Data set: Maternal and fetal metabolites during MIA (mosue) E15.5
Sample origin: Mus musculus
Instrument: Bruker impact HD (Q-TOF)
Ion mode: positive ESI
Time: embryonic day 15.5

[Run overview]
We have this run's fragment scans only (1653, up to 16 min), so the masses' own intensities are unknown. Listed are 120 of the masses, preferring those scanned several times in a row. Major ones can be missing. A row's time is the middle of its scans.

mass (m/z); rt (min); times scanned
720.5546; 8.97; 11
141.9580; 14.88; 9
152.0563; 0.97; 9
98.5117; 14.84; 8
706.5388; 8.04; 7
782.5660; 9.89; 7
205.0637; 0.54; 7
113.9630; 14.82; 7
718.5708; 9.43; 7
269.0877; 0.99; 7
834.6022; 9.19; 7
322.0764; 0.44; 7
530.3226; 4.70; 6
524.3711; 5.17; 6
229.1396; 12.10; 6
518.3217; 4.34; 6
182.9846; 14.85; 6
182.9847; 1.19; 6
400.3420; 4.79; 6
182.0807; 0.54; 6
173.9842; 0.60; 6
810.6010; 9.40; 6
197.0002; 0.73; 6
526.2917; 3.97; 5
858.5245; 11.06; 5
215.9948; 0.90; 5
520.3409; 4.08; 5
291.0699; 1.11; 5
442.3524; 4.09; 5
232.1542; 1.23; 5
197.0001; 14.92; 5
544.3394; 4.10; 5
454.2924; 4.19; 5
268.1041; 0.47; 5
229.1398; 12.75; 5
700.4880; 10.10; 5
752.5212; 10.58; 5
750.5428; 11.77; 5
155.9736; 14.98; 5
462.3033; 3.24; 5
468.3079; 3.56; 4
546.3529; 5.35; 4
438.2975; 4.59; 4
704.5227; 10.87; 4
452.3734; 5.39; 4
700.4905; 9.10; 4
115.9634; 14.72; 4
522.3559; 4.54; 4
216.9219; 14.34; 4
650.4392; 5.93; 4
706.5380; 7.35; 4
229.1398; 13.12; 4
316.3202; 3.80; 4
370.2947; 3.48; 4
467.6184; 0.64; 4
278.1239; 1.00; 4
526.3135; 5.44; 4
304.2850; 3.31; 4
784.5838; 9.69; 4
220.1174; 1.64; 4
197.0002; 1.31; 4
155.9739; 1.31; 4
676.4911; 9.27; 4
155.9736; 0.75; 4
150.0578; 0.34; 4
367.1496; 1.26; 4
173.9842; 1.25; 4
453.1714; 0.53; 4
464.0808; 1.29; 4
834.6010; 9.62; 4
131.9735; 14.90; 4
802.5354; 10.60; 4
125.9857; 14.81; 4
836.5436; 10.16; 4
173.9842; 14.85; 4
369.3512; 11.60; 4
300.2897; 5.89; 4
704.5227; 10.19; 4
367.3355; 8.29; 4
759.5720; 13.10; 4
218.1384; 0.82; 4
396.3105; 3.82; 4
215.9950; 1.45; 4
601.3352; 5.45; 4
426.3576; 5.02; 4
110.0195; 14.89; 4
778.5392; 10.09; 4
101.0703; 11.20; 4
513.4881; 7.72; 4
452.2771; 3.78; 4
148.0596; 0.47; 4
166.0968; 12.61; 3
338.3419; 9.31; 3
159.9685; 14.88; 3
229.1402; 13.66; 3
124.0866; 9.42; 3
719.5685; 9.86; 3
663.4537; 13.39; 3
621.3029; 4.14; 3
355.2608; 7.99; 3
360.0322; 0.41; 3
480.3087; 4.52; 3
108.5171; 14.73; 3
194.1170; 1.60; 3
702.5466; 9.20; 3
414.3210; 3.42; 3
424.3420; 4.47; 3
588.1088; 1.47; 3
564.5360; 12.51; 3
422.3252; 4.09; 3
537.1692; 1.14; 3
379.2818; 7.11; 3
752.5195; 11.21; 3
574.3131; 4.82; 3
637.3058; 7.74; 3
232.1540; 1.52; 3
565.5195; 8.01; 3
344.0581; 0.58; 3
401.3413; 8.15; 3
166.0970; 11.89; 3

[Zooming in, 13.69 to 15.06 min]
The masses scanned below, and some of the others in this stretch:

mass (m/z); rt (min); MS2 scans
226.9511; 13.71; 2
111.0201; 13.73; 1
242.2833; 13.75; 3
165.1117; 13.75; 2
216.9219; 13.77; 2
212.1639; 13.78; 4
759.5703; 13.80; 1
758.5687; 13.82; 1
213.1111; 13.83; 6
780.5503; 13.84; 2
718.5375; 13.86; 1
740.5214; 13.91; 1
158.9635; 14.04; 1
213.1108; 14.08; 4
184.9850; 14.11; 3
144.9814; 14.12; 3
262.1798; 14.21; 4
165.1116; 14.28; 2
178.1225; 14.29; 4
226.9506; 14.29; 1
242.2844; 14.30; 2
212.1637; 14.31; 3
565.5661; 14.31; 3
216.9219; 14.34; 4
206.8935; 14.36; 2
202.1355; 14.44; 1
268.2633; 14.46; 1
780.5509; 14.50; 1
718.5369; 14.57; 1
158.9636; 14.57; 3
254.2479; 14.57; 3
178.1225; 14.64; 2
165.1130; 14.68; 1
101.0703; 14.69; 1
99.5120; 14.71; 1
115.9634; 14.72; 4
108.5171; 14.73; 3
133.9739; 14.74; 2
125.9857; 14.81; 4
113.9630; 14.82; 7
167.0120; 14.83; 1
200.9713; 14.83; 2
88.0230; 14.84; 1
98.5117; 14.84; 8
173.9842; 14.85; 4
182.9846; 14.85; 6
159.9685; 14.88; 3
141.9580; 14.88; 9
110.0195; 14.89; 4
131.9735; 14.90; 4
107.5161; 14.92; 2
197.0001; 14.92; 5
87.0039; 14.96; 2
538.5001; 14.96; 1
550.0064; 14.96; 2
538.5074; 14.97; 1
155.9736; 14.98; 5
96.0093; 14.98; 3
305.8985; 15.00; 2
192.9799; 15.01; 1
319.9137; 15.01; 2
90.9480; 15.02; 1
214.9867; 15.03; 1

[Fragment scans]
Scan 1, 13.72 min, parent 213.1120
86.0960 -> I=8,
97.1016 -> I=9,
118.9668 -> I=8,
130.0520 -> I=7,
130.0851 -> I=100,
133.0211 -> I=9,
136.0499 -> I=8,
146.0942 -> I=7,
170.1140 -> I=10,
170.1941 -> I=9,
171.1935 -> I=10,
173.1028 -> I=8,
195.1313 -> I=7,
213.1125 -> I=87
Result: By mass alone: 97.1016 C7H13+.

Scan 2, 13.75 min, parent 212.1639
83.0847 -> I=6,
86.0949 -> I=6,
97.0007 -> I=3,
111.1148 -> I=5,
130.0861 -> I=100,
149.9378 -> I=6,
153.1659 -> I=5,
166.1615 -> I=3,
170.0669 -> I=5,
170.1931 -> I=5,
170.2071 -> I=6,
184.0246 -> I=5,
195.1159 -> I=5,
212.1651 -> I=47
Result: C12H22NO2+; most likely C12H21NO2 as [M+H]+. No structure assigned. A better scan would help confirm this.
Peak assignments:
212.1651 = precursor
130.0861 = C6H12NO2+ loss of C6H10
83.0847 = C6H11+ loss of C6H11NO2
Possible structures for C12H21NO2 [M+H]+ (probability):
1-(cyclohexylamino)cyclopentane-1-carboxylic acid, O=C(O)C1(NC2CCCCC2)CCCC1 (0.13)
cyclohexyl piperidine-2-carboxylate, O=C(OC1CCCCC1)C1CCCCN1 (0.04)
cyclohexyl piperidine-1-carboxylate, O=C(OC1CCCCC1)N1CCCCC1 (0.03)
not listed (0.80)

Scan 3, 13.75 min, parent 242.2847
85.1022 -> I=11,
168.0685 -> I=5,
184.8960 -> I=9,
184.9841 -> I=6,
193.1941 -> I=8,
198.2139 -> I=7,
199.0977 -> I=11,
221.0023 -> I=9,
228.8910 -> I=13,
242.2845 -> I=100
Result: Best ion formula, uncertain: C16H36N+.

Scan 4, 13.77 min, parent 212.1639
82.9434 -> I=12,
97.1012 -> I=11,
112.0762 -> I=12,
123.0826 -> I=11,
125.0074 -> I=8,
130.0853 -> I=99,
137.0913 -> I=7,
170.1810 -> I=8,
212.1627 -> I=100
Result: C12H22NO2+; most likely C12H21NO2 as [M+H]+. No structure assigned. A better scan would help confirm this.
Peak assignments:
212.1627 = precursor
130.0853 = C6H12NO2+ loss of C6H10
112.0762 = C6H10NO+ loss of C6H12O
97.1012 = C7H13+ loss of C5H9NO2
Possible structures for C12H21NO2 [M+H]+ (probability):
1-(cyclohexylamino)cyclopentane-1-carboxylic acid, O=C(O)C1(NC2CCCCC2)CCCC1 (0.13)
cyclohexyl piperidine-2-carboxylate, O=C(OC1CCCCC1)C1CCCCN1 (0.04)
cyclohexyl piperidine-1-carboxylate, O=C(OC1CCCCC1)N1CCCCC1 (0.03)
not listed (0.80)

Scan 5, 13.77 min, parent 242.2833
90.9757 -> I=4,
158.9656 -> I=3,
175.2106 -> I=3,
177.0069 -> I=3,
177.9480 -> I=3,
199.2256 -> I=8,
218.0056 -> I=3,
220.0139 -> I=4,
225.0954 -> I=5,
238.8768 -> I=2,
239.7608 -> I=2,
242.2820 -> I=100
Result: Best ion formula, uncertain: C16H36N+.

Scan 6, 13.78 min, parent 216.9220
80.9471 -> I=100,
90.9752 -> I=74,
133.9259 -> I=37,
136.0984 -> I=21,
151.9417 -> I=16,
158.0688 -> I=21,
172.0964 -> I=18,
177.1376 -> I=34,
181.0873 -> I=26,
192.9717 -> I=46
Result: Probably not a sample metabolite as such: salt cluster ion, C2H2O4ClNa4+. A better scan would help confirm this.

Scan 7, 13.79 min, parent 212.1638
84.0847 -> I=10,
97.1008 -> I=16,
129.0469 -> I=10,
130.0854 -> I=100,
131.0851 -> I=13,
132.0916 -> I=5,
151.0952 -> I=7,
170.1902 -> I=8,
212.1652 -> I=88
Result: C12H22NO2+; most likely C12H21NO2 as [M+H]+. No structure assigned.
Peak assignments:
212.1652 = precursor
131.0851 = C10H11+
130.0854 = C6H12NO2+ loss of C6H10
97.1008 = C7H13+ loss of C5H9NO2
Possible structures for C12H21NO2 [M+H]+ (probability):
1-(cyclohexylamino)cyclopentane-1-carboxylic acid, O=C(O)C1(NC2CCCCC2)CCCC1 (0.14)
cyclohexyl piperidine-2-carboxylate, O=C(OC1CCCCC1)C1CCCCN1 (0.04)
cyclohexyl piperidine-1-carboxylate, O=C(OC1CCCCC1)N1CCCCC1 (0.04)
not listed (0.78)

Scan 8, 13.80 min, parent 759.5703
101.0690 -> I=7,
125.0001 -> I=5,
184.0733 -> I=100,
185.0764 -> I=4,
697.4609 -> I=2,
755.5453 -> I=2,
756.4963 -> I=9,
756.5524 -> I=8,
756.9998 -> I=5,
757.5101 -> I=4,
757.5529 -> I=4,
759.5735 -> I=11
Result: Probably PC 34:2, C42H80NO8P, as [M+H]+. The selected precursor is its M+1 isotope peak.

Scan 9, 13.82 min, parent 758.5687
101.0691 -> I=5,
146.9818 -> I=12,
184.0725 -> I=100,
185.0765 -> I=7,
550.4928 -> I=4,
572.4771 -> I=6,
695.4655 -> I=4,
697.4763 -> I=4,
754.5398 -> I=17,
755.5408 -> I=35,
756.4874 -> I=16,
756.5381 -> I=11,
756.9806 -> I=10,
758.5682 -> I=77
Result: C42H81NO8P+; most likely C42H80NO8P as [M+H]+. No structure assigned. Likely class: Glycerophospholipids.
Peak assignments:
758.5682 = precursor
572.4771 = C33H67NO4P+ loss of C9H14O4
184.0725 = C5H15NO4P+

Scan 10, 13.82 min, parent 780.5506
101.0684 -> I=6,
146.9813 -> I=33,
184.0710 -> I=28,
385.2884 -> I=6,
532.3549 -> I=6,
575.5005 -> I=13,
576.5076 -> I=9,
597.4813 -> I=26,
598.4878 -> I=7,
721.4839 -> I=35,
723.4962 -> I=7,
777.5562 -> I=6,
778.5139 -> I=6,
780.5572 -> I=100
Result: No annotation.

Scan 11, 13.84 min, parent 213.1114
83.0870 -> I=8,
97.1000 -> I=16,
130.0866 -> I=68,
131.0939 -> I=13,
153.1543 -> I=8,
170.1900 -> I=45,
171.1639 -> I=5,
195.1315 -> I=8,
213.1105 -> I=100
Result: By mass alone: 97.1000 C7H13+.

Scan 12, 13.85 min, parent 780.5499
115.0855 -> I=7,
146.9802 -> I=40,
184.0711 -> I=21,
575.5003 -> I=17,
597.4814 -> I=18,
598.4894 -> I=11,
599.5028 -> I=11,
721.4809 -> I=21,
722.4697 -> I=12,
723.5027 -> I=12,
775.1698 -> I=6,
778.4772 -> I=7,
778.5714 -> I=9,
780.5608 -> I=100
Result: Composition C42H80NNaO8P+; not identified further. This ion alone may not settle the call.

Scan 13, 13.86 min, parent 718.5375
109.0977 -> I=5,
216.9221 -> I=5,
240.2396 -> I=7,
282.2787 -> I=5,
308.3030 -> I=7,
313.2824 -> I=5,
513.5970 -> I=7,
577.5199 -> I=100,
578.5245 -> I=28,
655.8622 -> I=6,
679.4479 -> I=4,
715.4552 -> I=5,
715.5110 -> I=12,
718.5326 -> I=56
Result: phosphatidylethanolamine; PE 34:1; C39H76NO8P; [M+H]+.
Peak assignments:
718.5326 = precursor
577.5199 = C37H69O4+ loss of C2H8NO4P
282.2787 = C18H36NO+

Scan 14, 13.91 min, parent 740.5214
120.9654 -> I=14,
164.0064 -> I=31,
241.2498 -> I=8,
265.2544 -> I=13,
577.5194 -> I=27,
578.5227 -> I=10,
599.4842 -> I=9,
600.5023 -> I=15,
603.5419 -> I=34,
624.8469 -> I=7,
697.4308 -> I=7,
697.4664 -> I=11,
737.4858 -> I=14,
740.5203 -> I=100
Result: Composition C39H76NNaO8P+; not identified further. This ion alone may not settle the call.

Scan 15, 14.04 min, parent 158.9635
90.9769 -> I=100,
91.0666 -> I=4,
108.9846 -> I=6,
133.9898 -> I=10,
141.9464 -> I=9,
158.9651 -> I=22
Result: Reads as salt cluster ion.

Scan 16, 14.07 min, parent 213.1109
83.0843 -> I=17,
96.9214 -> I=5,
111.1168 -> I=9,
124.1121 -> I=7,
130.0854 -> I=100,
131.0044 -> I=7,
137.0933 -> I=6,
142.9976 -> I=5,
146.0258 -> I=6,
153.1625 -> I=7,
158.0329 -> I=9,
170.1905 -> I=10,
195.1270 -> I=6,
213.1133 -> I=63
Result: By mass alone: 111.1168 C8H15+.

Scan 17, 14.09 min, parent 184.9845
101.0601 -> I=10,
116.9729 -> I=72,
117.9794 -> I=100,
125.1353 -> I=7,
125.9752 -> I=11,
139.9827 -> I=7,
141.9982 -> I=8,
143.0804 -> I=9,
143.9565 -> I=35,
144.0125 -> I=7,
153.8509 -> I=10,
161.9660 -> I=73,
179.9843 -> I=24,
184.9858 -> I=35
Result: Reads as inorganic or metal-containing ion.

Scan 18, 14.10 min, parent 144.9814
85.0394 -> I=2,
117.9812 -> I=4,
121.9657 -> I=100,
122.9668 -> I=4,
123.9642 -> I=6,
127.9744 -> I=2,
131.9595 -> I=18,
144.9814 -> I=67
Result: Reads as inorganic or metal-containing ion.

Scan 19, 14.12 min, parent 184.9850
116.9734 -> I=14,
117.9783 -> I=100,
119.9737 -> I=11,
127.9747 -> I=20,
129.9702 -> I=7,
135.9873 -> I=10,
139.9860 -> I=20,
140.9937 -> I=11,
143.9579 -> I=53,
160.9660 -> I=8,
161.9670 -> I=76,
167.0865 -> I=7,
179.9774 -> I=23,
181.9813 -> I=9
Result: Reads as inorganic or metal-containing ion.

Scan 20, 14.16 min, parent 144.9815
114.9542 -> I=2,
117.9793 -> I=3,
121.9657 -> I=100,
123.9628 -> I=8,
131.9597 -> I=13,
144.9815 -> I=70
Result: Reads as inorganic or metal-containing ion.

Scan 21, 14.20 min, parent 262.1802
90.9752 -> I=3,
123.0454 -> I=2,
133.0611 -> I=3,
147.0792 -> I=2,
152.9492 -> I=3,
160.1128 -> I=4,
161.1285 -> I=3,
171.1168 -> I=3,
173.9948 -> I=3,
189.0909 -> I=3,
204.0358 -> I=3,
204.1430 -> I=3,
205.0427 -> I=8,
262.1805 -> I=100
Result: Neutral losses: C3H9NO2 to 171.1168. By mass alone: 171.1168 C13H15+.

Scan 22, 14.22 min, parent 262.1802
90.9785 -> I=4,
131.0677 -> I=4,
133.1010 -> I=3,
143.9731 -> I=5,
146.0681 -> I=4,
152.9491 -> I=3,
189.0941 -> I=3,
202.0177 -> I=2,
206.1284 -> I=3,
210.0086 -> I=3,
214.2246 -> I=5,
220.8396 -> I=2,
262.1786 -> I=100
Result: Best ion formula, uncertain: C16H24NO2+.

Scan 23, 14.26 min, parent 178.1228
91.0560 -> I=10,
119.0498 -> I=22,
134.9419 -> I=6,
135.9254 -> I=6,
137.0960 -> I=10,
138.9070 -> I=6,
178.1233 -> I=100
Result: Best ion formula, uncertain: C11H16NO+.

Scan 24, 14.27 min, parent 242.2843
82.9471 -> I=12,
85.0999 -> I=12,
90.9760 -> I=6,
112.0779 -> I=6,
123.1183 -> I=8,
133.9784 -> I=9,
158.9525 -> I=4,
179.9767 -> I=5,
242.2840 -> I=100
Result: Best ion formula, uncertain: C16H36N+.

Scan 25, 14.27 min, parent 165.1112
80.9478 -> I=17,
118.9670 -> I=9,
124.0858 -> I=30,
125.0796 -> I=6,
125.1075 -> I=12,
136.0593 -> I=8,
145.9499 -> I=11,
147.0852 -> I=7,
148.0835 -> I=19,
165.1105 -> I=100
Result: Best ion formula, uncertain: C6H14N4Na+. The call may need more than this one scan.

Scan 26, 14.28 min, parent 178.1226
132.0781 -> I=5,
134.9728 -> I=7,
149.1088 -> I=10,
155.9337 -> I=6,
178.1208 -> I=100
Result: Best ion formula, uncertain: C11H16NO+.

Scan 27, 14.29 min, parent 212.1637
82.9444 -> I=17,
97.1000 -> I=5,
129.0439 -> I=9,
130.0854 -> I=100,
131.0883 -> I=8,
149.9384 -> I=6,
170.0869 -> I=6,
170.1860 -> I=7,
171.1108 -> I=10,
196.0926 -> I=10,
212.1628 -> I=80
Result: Composition C12H22NO2+; not identified further. A better scan would help confirm this.
Peak assignments:
212.1628 = precursor
130.0854 = C6H12NO2+ loss of C6H10
97.1000 = C7H13+ loss of C5H9NO2
Possible structures for C12H21NO2 [M+H]+ (probability):
1-cyclohexylpiperidine-2-carboxylic acid, O=C(O)C1CCCCN1C1CCCCC1 (0.22)
1-(cyclohexylamino)cyclopentane-1-carboxylic acid, O=C(O)C1(NC2CCCCC2)CCCC1 (0.18)
cyclohexyl piperidine-2-carboxylate, O=C(OC1CCCCC1)C1CCCCN1 (0.04)
not listed (0.56)

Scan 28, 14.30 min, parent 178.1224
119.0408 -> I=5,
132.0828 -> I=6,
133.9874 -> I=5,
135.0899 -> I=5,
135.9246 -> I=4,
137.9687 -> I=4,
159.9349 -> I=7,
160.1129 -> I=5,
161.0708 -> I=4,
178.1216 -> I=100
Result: Best ion formula, uncertain: C11H16NO+.

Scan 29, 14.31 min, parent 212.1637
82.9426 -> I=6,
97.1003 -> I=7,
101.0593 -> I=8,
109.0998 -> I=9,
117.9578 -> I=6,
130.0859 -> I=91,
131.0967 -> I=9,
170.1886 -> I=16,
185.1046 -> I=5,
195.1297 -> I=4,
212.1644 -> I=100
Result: C12H22NO2+; most likely C12H21NO2 as [M+H]+. No structure assigned. A better scan would help confirm this.
Peak assignments:
212.1644 = precursor
130.0859 = C6H12NO2+ loss of C6H10
101.0593 = C5H9O2+ loss of C7H13N
97.1003 = C7H13+ loss of C5H9NO2
Possible structures for C12H21NO2 [M+H]+ (probability):
1-(cyclohexylamino)cyclopentane-1-carboxylic acid, O=C(O)C1(NC2CCCCC2)CCCC1 (0.12)
cyclohexyl piperidine-2-carboxylate, O=C(OC1CCCCC1)C1CCCCN1 (0.03)
cyclohexyl piperidine-1-carboxylate, O=C(OC1CCCCC1)N1CCCCC1 (0.03)
not listed (0.82)

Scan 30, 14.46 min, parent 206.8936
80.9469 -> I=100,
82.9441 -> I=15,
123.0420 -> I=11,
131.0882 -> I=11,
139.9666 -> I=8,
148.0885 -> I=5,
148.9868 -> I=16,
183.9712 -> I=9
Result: Reads as inorganic or metal-containing ion.

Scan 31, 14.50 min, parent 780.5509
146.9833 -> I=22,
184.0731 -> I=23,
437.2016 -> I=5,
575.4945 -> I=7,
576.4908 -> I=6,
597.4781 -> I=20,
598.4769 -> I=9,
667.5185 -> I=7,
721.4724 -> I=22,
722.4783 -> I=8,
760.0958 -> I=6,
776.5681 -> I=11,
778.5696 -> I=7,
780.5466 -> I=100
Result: Lipid PC 36:5 (C44H78NO8P, [M+H]+); chains and positions are not fixed.
Peak assignments:
780.5466 = precursor
667.5185 = C43H72O3P+
598.4769 = C31H69NO7P+ loss of C13H10O
184.0731 = C5H15NO4P+
146.9833 = C4H4O4P+

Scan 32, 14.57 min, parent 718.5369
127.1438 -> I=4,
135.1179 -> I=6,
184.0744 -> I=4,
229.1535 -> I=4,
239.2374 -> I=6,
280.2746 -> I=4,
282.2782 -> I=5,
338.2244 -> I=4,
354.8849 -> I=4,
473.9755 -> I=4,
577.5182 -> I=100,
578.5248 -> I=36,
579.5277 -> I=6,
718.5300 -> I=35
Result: PE 34:1, C39H76NO8P, [M+H]+; phosphatidylethanolamine by its class-specific fragments.
Peak assignments:
718.5300 = precursor
578.5248 = C33H73NO4P+ loss of C6H4O4
577.5182 = C37H69O4+ loss of C2H8NO4P
282.2782 = C18H36NO+
239.2374 = C16H31O+

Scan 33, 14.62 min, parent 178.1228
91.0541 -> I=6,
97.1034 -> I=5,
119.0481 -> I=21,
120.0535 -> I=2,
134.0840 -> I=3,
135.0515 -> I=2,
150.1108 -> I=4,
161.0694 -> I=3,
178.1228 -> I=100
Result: Composition C11H16NO+; not identified further.
Peak assignments:
178.1228 = precursor
119.0481 = C8H7O+ loss of C3H9N
91.0541 = C7H7+ loss of C4H9NO

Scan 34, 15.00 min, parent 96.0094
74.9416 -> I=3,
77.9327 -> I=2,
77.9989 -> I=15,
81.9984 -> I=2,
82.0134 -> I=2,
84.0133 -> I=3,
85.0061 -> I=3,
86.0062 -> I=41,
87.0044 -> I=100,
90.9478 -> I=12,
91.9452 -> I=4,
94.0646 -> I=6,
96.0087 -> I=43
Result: Neutral losses: H2O to 77.9989.

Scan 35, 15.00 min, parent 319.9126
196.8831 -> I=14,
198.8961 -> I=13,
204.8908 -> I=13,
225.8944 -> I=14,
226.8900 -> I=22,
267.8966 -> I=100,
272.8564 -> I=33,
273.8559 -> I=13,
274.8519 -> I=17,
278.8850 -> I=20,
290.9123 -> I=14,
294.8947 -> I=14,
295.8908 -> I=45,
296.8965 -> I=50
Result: Reads as inorganic or metal-containing ion.

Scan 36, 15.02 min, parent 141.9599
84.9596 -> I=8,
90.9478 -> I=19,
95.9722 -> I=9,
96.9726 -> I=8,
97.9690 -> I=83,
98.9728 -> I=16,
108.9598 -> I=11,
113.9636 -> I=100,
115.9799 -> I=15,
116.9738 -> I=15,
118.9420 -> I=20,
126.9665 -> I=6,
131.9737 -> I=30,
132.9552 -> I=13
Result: Reads as inorganic or metal-containing ion.

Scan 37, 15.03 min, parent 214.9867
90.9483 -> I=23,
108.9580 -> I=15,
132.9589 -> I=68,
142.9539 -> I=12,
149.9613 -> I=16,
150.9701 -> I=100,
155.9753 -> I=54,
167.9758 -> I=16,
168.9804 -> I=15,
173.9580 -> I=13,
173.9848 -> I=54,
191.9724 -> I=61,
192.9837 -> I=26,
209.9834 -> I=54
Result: Reads as inorganic or metal-containing ion.

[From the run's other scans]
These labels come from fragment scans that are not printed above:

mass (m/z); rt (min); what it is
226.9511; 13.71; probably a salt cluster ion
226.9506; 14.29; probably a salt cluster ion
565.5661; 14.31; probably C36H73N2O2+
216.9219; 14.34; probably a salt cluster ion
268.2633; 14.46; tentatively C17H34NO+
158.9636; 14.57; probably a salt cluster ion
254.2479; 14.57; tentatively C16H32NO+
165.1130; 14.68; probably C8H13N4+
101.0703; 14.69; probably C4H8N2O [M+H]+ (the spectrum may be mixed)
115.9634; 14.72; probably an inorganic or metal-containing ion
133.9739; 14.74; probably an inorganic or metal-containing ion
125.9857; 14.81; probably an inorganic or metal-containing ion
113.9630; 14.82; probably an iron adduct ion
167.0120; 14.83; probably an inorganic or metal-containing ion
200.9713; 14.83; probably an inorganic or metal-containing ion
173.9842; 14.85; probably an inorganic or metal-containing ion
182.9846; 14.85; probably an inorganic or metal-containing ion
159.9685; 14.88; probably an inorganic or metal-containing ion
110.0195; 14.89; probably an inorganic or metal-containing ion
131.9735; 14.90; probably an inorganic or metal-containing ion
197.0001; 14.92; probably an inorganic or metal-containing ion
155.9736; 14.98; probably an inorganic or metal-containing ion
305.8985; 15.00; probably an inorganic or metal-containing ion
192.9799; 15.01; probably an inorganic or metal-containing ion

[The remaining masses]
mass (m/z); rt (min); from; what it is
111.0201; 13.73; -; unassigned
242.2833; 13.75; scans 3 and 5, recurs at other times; tentatively C16H36N+ (perhaps background, or a peak's tail)
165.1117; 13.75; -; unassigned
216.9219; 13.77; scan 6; probably a salt cluster ion
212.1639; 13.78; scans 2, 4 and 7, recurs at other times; probably C12H21NO2 [M+H]+ (perhaps background, or a peak's tail)
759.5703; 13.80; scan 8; perhaps an isotope peak of C42H81NO8P+
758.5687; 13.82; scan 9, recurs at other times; probably C42H80NO8P [M+H]+ (perhaps background, or a peak's tail)
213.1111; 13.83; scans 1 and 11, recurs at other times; unassigned (perhaps background, or a peak's tail)
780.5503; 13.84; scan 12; probably C42H80NNaO8P+
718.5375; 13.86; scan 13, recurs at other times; PE 34:1, C39H76NO8P [M+H]+ (perhaps background, or a peak's tail)
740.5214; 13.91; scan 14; probably C39H76NNaO8P+
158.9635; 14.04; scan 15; probably a salt cluster ion
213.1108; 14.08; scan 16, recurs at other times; unassigned (perhaps background, or a peak's tail)
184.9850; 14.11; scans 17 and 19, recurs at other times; probably an inorganic or metal-containing ion (perhaps background, or a peak's tail)
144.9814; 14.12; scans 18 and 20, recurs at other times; probably an inorganic or metal-containing ion (perhaps background, or a peak's tail)
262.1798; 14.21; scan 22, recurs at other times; tentatively C16H24NO2+ (perhaps background, or a peak's tail)
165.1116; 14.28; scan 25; tentatively C6H14N4Na+
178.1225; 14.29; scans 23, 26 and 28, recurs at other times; tentatively C11H16NO+ (perhaps background, or a peak's tail)
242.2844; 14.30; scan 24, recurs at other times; tentatively C16H36N+ (perhaps background, or a peak's tail)
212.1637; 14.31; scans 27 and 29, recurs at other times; probably C12H21NO2 [M+H]+ (perhaps background, or a peak's tail)
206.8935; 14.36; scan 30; probably an inorganic or metal-containing ion
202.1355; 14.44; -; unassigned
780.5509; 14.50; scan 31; PC 36:5, C44H78NO8P [M+H]+
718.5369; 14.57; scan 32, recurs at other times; PE 34:1, C39H76NO8P [M+H]+ (perhaps background, or a peak's tail)
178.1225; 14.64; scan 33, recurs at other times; C11H16NO+ (perhaps background, or a peak's tail)
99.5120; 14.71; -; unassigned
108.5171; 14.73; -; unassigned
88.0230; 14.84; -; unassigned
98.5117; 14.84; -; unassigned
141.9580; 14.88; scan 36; probably an inorganic or metal-containing ion
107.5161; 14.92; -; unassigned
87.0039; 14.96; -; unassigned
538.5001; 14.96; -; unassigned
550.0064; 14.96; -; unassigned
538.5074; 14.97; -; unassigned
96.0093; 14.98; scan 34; unassigned
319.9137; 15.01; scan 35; probably an inorganic or metal-containing ion
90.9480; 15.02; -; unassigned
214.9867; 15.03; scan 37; probably an inorganic or metal-containing ion